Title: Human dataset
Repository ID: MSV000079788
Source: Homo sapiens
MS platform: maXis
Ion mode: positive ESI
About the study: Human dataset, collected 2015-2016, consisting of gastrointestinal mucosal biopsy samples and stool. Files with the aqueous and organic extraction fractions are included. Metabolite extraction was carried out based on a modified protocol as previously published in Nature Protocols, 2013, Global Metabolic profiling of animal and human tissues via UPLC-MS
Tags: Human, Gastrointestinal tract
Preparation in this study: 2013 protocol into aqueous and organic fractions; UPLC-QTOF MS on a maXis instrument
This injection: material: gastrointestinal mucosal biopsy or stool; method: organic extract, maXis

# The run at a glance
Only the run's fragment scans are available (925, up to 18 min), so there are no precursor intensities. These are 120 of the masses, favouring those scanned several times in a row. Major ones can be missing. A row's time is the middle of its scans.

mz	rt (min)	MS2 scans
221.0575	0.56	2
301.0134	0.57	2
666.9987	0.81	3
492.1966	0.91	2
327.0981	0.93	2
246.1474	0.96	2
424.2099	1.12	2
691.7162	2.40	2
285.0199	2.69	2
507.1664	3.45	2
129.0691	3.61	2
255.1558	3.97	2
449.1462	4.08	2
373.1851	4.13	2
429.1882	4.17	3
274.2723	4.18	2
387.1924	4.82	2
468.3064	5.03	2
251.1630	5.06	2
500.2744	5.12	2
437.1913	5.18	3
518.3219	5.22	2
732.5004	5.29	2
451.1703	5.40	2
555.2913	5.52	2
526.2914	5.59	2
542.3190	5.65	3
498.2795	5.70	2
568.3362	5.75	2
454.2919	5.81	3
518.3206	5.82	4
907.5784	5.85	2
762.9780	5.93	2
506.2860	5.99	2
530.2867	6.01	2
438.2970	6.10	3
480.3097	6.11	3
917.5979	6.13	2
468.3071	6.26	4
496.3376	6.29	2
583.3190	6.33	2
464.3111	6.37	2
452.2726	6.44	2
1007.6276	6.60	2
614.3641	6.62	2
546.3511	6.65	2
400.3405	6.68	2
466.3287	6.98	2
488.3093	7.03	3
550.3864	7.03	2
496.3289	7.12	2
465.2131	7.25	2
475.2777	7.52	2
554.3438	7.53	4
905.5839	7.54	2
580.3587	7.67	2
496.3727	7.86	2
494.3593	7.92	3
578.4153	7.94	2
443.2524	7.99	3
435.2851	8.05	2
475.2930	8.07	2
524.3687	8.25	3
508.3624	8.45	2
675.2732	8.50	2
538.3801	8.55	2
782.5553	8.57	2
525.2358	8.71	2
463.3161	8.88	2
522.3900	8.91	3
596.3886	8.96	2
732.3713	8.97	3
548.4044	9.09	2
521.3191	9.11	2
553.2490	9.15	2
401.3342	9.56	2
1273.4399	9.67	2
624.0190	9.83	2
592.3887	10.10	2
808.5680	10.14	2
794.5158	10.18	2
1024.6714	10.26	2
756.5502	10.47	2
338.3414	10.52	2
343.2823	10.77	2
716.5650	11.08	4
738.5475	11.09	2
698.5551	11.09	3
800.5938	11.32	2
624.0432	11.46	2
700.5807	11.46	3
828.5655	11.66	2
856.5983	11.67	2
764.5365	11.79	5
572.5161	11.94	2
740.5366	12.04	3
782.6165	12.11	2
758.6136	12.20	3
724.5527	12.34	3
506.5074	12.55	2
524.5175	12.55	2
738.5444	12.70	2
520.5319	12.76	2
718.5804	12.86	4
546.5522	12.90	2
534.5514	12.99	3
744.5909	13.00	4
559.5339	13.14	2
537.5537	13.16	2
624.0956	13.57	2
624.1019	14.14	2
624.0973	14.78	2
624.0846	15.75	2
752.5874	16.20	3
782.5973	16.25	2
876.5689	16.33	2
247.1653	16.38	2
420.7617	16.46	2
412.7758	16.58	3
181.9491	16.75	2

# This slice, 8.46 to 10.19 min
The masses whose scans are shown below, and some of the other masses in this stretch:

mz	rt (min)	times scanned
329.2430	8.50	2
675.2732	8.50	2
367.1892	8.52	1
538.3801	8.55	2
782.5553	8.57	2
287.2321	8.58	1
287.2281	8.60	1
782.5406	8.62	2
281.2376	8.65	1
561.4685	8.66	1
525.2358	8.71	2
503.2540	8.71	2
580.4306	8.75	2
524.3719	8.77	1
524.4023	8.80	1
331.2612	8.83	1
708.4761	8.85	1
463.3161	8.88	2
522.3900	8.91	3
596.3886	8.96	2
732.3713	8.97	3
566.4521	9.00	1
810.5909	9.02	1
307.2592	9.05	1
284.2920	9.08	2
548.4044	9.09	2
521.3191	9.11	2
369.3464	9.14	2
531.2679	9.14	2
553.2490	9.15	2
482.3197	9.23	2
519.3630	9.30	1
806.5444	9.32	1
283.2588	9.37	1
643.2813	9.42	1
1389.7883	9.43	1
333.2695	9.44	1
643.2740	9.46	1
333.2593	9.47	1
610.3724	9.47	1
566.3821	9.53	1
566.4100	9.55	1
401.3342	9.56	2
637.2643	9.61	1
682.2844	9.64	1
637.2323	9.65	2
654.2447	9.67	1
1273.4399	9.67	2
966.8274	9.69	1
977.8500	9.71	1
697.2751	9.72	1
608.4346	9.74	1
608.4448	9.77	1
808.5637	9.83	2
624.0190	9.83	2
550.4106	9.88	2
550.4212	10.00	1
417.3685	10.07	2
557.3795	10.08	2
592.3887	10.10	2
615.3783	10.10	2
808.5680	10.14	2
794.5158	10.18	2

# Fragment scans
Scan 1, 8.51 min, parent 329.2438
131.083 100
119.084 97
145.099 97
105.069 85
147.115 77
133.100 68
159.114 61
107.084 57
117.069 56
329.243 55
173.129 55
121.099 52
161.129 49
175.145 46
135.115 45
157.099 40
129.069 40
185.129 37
The ion is C22H33O2+. (p = 1.00).
Peak formulas, by exact mass:
- m/z 105.069 C8H9+
- m/z 107.084 C8H11+
- m/z 117.069 C9H9+
- m/z 119.084 C9H11+
- m/z 121.099 C9H13+
- m/z 129.069 C10H9+
- m/z 131.083 C10H11+ loss of C12H22O2
- m/z 133.100 C10H13+ loss of C12H20O2
- m/z 135.115 C10H15+ loss of C12H18O2
- m/z 145.099 C11H13+ loss of C11H20O2
- m/z 147.115 C11H15+ loss of C11H18O2
- m/z 157.099 C12H13+ loss of C10H20O2
- m/z 329.243 precursor

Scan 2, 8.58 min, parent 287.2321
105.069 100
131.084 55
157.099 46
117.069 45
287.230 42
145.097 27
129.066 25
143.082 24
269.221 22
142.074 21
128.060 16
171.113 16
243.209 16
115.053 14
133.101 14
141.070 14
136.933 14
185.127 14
Level 4: C15H31N2O3+.
Peak formulas, by exact mass:
- m/z 105.069 C8H9+
- m/z 115.053 C9H7+
- m/z 117.069 C9H9+
- m/z 129.066 C5H9N2O2+ loss of C10H22O
- m/z 131.084 C10H11+
- m/z 133.101 C10H13+
- m/z 141.070 C11H9+
- m/z 143.082 C6H11N2O2+ loss of C9H20O
- m/z 145.097 C6H13N2O2+ loss of C9H18O
- m/z 157.099 C12H13+
- m/z 171.113 C8H15N2O2+ loss of C7H16O
- m/z 185.127 C9H17N2O2+ loss of C6H14O
- m/z 269.221 C15H29N2O2+ loss of H2O
- m/z 287.230 precursor

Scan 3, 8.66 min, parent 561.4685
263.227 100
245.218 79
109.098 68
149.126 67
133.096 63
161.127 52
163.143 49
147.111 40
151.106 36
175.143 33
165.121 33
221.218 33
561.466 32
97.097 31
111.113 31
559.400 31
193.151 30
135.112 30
Fragments with one fitting formula: 165.121 C6H17N2O3+, 151.106 C5H15N2O3+, 149.126 C6H17N2O2+, 147.111 C6H15N2O2+.

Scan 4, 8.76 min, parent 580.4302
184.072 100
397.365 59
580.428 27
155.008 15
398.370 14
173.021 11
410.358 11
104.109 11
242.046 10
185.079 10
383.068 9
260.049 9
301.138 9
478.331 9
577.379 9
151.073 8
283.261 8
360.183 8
A weak lead: LPC 22:0 or its isomer PC O-22:0, C30H62NO7P, [M+H]+. (p = 0.56).
Peak formulas, by exact mass:
- m/z 151.073 C9H11O2+
- m/z 155.008 C3H8O5P+
- m/z 184.072 C5H15NO4P+
- m/z 185.079 C9H13O4+
- m/z 283.261 C18H35O2+
- m/z 301.138 C11H26O7P+
- m/z 397.365 C25H49O3+ loss of C5H14NO4P
- m/z 410.358 C25H48NO3+
- m/z 478.331 C24H49NO6P+ loss of C6H14O
- m/z 580.428 precursor

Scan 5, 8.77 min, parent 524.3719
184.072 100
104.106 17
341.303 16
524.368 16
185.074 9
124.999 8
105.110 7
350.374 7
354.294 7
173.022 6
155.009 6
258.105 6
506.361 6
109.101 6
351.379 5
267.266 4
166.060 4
LPC 18:0, C26H54NO7P, [M+H]+; lysophosphatidylcholine by its class-specific fragments.
Peak formulas, by exact mass:
- m/z 104.106 C5H14NO+
- m/z 109.101 C8H13+
- m/z 124.999 C2H6O4P+
- m/z 155.009 C3H8O5P+
- m/z 166.060 C5H13NO3P+
- m/z 184.072 C5H15NO4P+
- m/z 267.266 C18H35O+
- m/z 341.303 C21H41O3+ loss of C5H14NO4P
- m/z 350.374 C24H48N+ loss of C2H7O7P
- m/z 506.361 C26H53NO6P+ loss of H2O
- m/z 524.368 precursor

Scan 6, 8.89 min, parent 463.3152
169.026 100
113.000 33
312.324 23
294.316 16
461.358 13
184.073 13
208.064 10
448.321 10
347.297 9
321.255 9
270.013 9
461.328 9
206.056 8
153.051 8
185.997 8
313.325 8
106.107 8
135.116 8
Ion formula probably C24H48O6P+. Another ion of the same compound would help confirm this. (p = 0.59).
Peak formulas, by exact mass:
- m/z 113.000 CH6O4P+
- m/z 135.116 C10H15+
- m/z 321.255 C17H38O3P+ loss of C7H10O3

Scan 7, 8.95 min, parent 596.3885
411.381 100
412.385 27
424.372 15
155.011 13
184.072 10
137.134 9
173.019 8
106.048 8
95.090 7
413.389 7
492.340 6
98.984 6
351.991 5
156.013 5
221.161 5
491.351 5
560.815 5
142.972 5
Probably LPS 23:0, C29H58NO9P, as [M+H]+. (p = 0.81).
Peak formulas, by exact mass:
- m/z 98.984 H4O4P+
- m/z 106.048 C3H8NO3+
- m/z 142.972 CH4O6P+
- m/z 173.019 C3H10O6P+
- m/z 184.072 C5H15NO4P+
- m/z 411.381 C26H51O3+ loss of C3H8NO6P
- m/z 492.340 C25H51NO6P+ loss of C4H8O3

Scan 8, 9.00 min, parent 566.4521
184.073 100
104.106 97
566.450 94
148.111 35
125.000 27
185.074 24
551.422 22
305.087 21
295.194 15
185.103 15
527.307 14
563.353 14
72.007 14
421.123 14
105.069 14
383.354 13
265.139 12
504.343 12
Probably PC O-22:0, C30H64NO6P, as [M+H]+. (p = 0.76).
Peak formulas, by exact mass:
- m/z 72.007 C2H2NO2+
- m/z 104.106 C5H14NO+
- m/z 105.069 C8H9+
- m/z 125.000 C2H6O4P+
- m/z 148.111 C10H14N+
- m/z 184.073 C5H15NO4P+
- m/z 566.450 precursor

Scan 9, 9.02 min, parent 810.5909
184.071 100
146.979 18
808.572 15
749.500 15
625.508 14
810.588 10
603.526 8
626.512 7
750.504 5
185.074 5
Likely formula C46H84NO8P ([M+H]+, ion C46H85NO8P+). (p = 0.94). Class: Glycerophospholipids.
Peak formulas, by exact mass:
- m/z 184.071 C5H15NO4P+
- m/z 625.508 C34H74O7P+ loss of C12H11NO
- m/z 810.588 precursor

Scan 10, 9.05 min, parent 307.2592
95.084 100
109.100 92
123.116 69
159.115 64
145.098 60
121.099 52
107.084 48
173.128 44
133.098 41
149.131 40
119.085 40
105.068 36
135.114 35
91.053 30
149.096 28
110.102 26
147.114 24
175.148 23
Ion formula probably C20H35O2+. (p = 0.63).
Peak formulas, by exact mass:
- m/z 91.053 C7H7+
- m/z 95.084 C7H11+
- m/z 105.068 C8H9+
- m/z 107.084 C8H11+
- m/z 109.100 C8H13+ loss of C12H22O2
- m/z 119.085 C9H11+ loss of C11H24O2
- m/z 123.116 C9H15+ loss of C11H20O2
- m/z 147.114 C11H15+ loss of C9H20O2
- m/z 149.096 C10H13O+ loss of C10H22O
- m/z 149.131 C11H17+ loss of C9H18O2
- m/z 159.115 C12H15+
- m/z 175.148 C13H19+ loss of C7H16O2

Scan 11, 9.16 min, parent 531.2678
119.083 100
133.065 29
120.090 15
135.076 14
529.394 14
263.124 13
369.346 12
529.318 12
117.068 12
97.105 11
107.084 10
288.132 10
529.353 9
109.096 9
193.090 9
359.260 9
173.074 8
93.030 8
Ion formula probably C24H45NaO9P+. Another ion of the same compound would help confirm this. (p = 0.56).
Peak formulas, by exact mass:
- m/z 93.030 C4H6NaO+
- m/z 107.084 C8H11+
- m/z 133.065 C9H9O+
- m/z 135.076 C7H12NaO+

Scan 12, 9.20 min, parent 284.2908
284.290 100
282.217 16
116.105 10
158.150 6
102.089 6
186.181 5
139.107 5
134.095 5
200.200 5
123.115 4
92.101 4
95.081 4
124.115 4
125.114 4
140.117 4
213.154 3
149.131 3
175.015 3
Ion formula probably C18H38NO+. This scan alone may not settle the call.

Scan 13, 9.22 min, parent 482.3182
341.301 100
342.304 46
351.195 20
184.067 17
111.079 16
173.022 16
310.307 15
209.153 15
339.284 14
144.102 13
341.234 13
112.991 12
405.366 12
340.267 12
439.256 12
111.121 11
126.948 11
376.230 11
Ion formula probably C23H47NO7P+. What was isolated is the M+2 isotope of that ion. (p = 0.76)

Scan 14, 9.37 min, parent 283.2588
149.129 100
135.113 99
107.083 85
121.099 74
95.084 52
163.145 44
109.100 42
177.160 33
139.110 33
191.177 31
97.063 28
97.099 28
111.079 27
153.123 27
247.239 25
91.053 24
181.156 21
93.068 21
Ion formula probably C18H35O2+. This scan alone may not settle the call. Some main peaks are unassigned, so the spectrum may be mixed.

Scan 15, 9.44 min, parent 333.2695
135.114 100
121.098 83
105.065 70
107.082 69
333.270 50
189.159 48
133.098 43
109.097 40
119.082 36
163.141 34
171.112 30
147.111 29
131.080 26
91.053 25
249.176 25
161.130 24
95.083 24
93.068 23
Fragments with one fitting formula: 131.080 C5H11N2O2+.

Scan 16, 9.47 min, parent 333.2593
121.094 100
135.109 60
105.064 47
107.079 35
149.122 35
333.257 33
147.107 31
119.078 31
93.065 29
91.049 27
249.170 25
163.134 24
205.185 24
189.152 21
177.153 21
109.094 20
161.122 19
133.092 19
Fragments with one fitting formula: 105.064 C3H9N2O2+.

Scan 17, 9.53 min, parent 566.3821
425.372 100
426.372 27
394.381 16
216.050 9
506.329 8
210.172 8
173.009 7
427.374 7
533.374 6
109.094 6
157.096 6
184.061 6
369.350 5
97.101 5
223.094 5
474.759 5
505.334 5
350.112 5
Ion formula probably C28H57NO8P+. (p = 0.59).
Peak formulas, by exact mass:
- m/z 97.101 C7H13+
- m/z 184.061 C8H10NO4+
- m/z 223.094 C12H15O4+
- m/z 369.350 C27H45+

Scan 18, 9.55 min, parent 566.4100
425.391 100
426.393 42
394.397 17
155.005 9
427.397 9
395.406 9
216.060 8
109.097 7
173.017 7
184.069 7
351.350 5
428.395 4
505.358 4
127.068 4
Ion formula probably C29H61NO7P+. (p = 0.80). Class: Glycerophospholipids. This scan alone may not settle the call.
Peak formulas, by exact mass:
- m/z 216.060 C5H15NO6P+
- m/z 505.358 C27H54O6P+ loss of C2H7NO

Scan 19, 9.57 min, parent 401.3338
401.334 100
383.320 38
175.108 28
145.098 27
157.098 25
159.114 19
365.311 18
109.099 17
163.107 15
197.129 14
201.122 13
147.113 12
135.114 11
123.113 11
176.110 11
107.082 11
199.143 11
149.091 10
Mass differences fit H2O to 383.320, 2 H2O to 365.311.

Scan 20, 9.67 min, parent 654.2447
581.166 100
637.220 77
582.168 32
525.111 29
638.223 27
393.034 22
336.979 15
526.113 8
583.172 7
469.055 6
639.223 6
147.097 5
Formula candidates: C29H40N3O14+, score 0.14. Mass differences fit NH3 to 637.220.

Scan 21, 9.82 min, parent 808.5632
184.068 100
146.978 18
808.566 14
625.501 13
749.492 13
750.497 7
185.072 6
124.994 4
Ion formula probably C42H83NO11P+. This scan alone may not settle the call. Some main peaks are unassigned, so the spectrum may be mixed.

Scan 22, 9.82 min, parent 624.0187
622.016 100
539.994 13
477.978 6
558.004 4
Likely inorganic or metal-containing ion. This scan alone may not settle the call. (p = 0.78)

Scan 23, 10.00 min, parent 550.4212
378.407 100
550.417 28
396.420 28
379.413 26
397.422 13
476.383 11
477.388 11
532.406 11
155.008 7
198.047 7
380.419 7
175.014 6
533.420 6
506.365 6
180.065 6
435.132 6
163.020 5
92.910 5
Ion formula probably C29H61NO6P+. (p = 0.78).
Peak formulas, by exact mass:
- m/z 155.008 C3H8O5P+
- m/z 175.014 C6H8O4P+
- m/z 180.065 C9H10NO3+
- m/z 378.407 C26H52N+ loss of C3H9O6P
- m/z 396.420 C26H54NO+ loss of C3H7O5P
- m/z 476.383 C26H55NO4P+ loss of C3H6O2
- m/z 532.406 C29H59NO5P+ loss of H2O
- m/z 550.417 precursor

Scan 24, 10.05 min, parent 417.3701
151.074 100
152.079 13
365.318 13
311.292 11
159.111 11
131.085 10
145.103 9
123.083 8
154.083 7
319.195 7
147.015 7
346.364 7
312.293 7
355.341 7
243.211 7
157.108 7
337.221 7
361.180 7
Ion formula probably C28H49O2+. (p = 0.66).
Peak formulas, by exact mass:
- m/z 131.085 C10H11+
- m/z 151.074 C9H11O2+
- m/z 243.211 C18H27+ loss of C10H22O2
- m/z 311.292 C20H39O2+ loss of C8H10
- m/z 365.318 C27H41+
Ranked candidates for C28H48O2 [M+H]+:
- Beta-tocopherol, Cc1cc(O)c(C)c2c1OC(C)(CCCC(C)CCCC(C)CCCC(C)C)CC2: 0.12
- 2,3-dimethyl-6-phytylhydroquinone, CC(=CCc1cc(O)c(C)c(C)c1O)CCCC(C)CCCC(C)CCCC(C)C: 0.03
- other: 0.85

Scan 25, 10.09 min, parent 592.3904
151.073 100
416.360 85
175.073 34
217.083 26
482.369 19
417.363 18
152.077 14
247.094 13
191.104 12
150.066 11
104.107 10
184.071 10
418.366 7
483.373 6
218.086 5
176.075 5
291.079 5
Mass differences fit C6H8O6 to 416.360. Fragments with one fitting formula: 104.107 C5H14NO+.

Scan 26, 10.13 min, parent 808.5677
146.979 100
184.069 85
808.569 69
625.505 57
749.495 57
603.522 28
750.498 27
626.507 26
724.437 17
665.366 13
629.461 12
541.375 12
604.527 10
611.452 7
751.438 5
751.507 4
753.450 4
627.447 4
Ion formula probably C42H83NO11P+. This scan alone may not settle the call. (p = 0.69).
Peak formulas, by exact mass:
- m/z 541.375 C30H53O8+
- m/z 611.452 C35H63O8+
- m/z 749.495 C39H74O11P+ loss of C3H9N
- m/z 751.507 C39H76O11P+ loss of C3H7N
- m/z 808.569 precursor
Ranked candidates for C42H82NO11P [M+H]+:
- CCCCCCCCCCCCCCCC(=O)OCC(COP(=O)([O-])OCC[N+](C)(C)C)OC(=O)CCCCCCCC1OOC(CCCCCCCC)O1: 0.28
- other: 0.72

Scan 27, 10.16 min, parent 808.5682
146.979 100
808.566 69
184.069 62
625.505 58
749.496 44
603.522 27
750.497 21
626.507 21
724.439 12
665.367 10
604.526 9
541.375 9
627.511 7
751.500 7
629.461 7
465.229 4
Ion formula probably C42H83NO11P+. This scan alone may not settle the call. (p = 0.70).
Peak formulas, by exact mass:
- m/z 541.375 C30H53O8+
- m/z 749.496 C39H74O11P+ loss of C3H9N
- m/z 808.566 precursor
Ranked candidates for C42H82NO11P [M+H]+:
- CCCCCCCCCCCCCCCC(=O)OCC(COP(=O)([O-])OCC[N+](C)(C)C)OC(=O)CCCCCCCC1OOC(CCCCCCCC)O1: 0.28
- other: 0.72

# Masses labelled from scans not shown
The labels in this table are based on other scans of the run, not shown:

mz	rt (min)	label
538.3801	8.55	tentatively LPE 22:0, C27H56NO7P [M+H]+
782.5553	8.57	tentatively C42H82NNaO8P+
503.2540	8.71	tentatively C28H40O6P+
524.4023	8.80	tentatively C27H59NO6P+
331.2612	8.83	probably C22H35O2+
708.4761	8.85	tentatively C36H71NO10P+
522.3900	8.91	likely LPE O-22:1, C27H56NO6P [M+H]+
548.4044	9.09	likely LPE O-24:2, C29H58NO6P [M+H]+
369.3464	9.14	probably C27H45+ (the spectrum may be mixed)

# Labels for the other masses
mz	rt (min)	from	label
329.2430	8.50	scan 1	C22H33O2+
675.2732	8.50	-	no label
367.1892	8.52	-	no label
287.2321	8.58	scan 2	C15H31N2O3+
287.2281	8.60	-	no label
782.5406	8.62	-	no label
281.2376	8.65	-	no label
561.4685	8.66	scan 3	no label
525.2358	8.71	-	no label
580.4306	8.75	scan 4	tentatively LPC 22:0 or its isomer PC O-22:0, C30H62NO7P [M+H]+
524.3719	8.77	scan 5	LPC 18:0, C26H54NO7P [M+H]+
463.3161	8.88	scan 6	tentatively C24H48O6P+
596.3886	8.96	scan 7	likely LPS 23:0, C29H58NO9P [M+H]+
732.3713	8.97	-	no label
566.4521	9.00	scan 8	likely PC O-22:0, C30H64NO6P [M+H]+
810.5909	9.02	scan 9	probably C46H84NO8P [M+H]+
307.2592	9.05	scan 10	tentatively C20H35O2+
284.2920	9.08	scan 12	tentatively C18H38NO+
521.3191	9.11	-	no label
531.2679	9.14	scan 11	tentatively C24H45NaO9P+
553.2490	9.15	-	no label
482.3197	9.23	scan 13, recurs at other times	perhaps an isotope peak of C23H47NO7P+ (perhaps background, or a peak's tail)
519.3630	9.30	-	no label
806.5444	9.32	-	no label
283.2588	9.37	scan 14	tentatively C18H35O2+ (the spectrum may be mixed)
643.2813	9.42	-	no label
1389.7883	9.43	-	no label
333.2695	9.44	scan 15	no label
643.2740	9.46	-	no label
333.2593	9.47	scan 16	no label
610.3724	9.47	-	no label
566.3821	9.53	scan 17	tentatively C28H57NO8P+
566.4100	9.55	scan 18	tentatively C29H61NO7P+
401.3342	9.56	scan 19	no label
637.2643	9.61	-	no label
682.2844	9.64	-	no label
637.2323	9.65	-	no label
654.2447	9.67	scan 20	no label
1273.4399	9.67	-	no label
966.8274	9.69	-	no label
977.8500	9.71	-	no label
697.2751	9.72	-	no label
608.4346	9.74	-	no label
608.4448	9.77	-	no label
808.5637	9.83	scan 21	tentatively C42H83NO11P+ (the spectrum may be mixed)
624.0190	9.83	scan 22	probably an inorganic or metal-containing ion
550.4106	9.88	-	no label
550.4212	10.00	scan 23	tentatively C29H61NO6P+
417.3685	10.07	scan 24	tentatively C28H49O2+
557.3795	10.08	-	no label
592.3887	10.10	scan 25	no label
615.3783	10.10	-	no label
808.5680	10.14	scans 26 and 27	tentatively C42H83NO11P+
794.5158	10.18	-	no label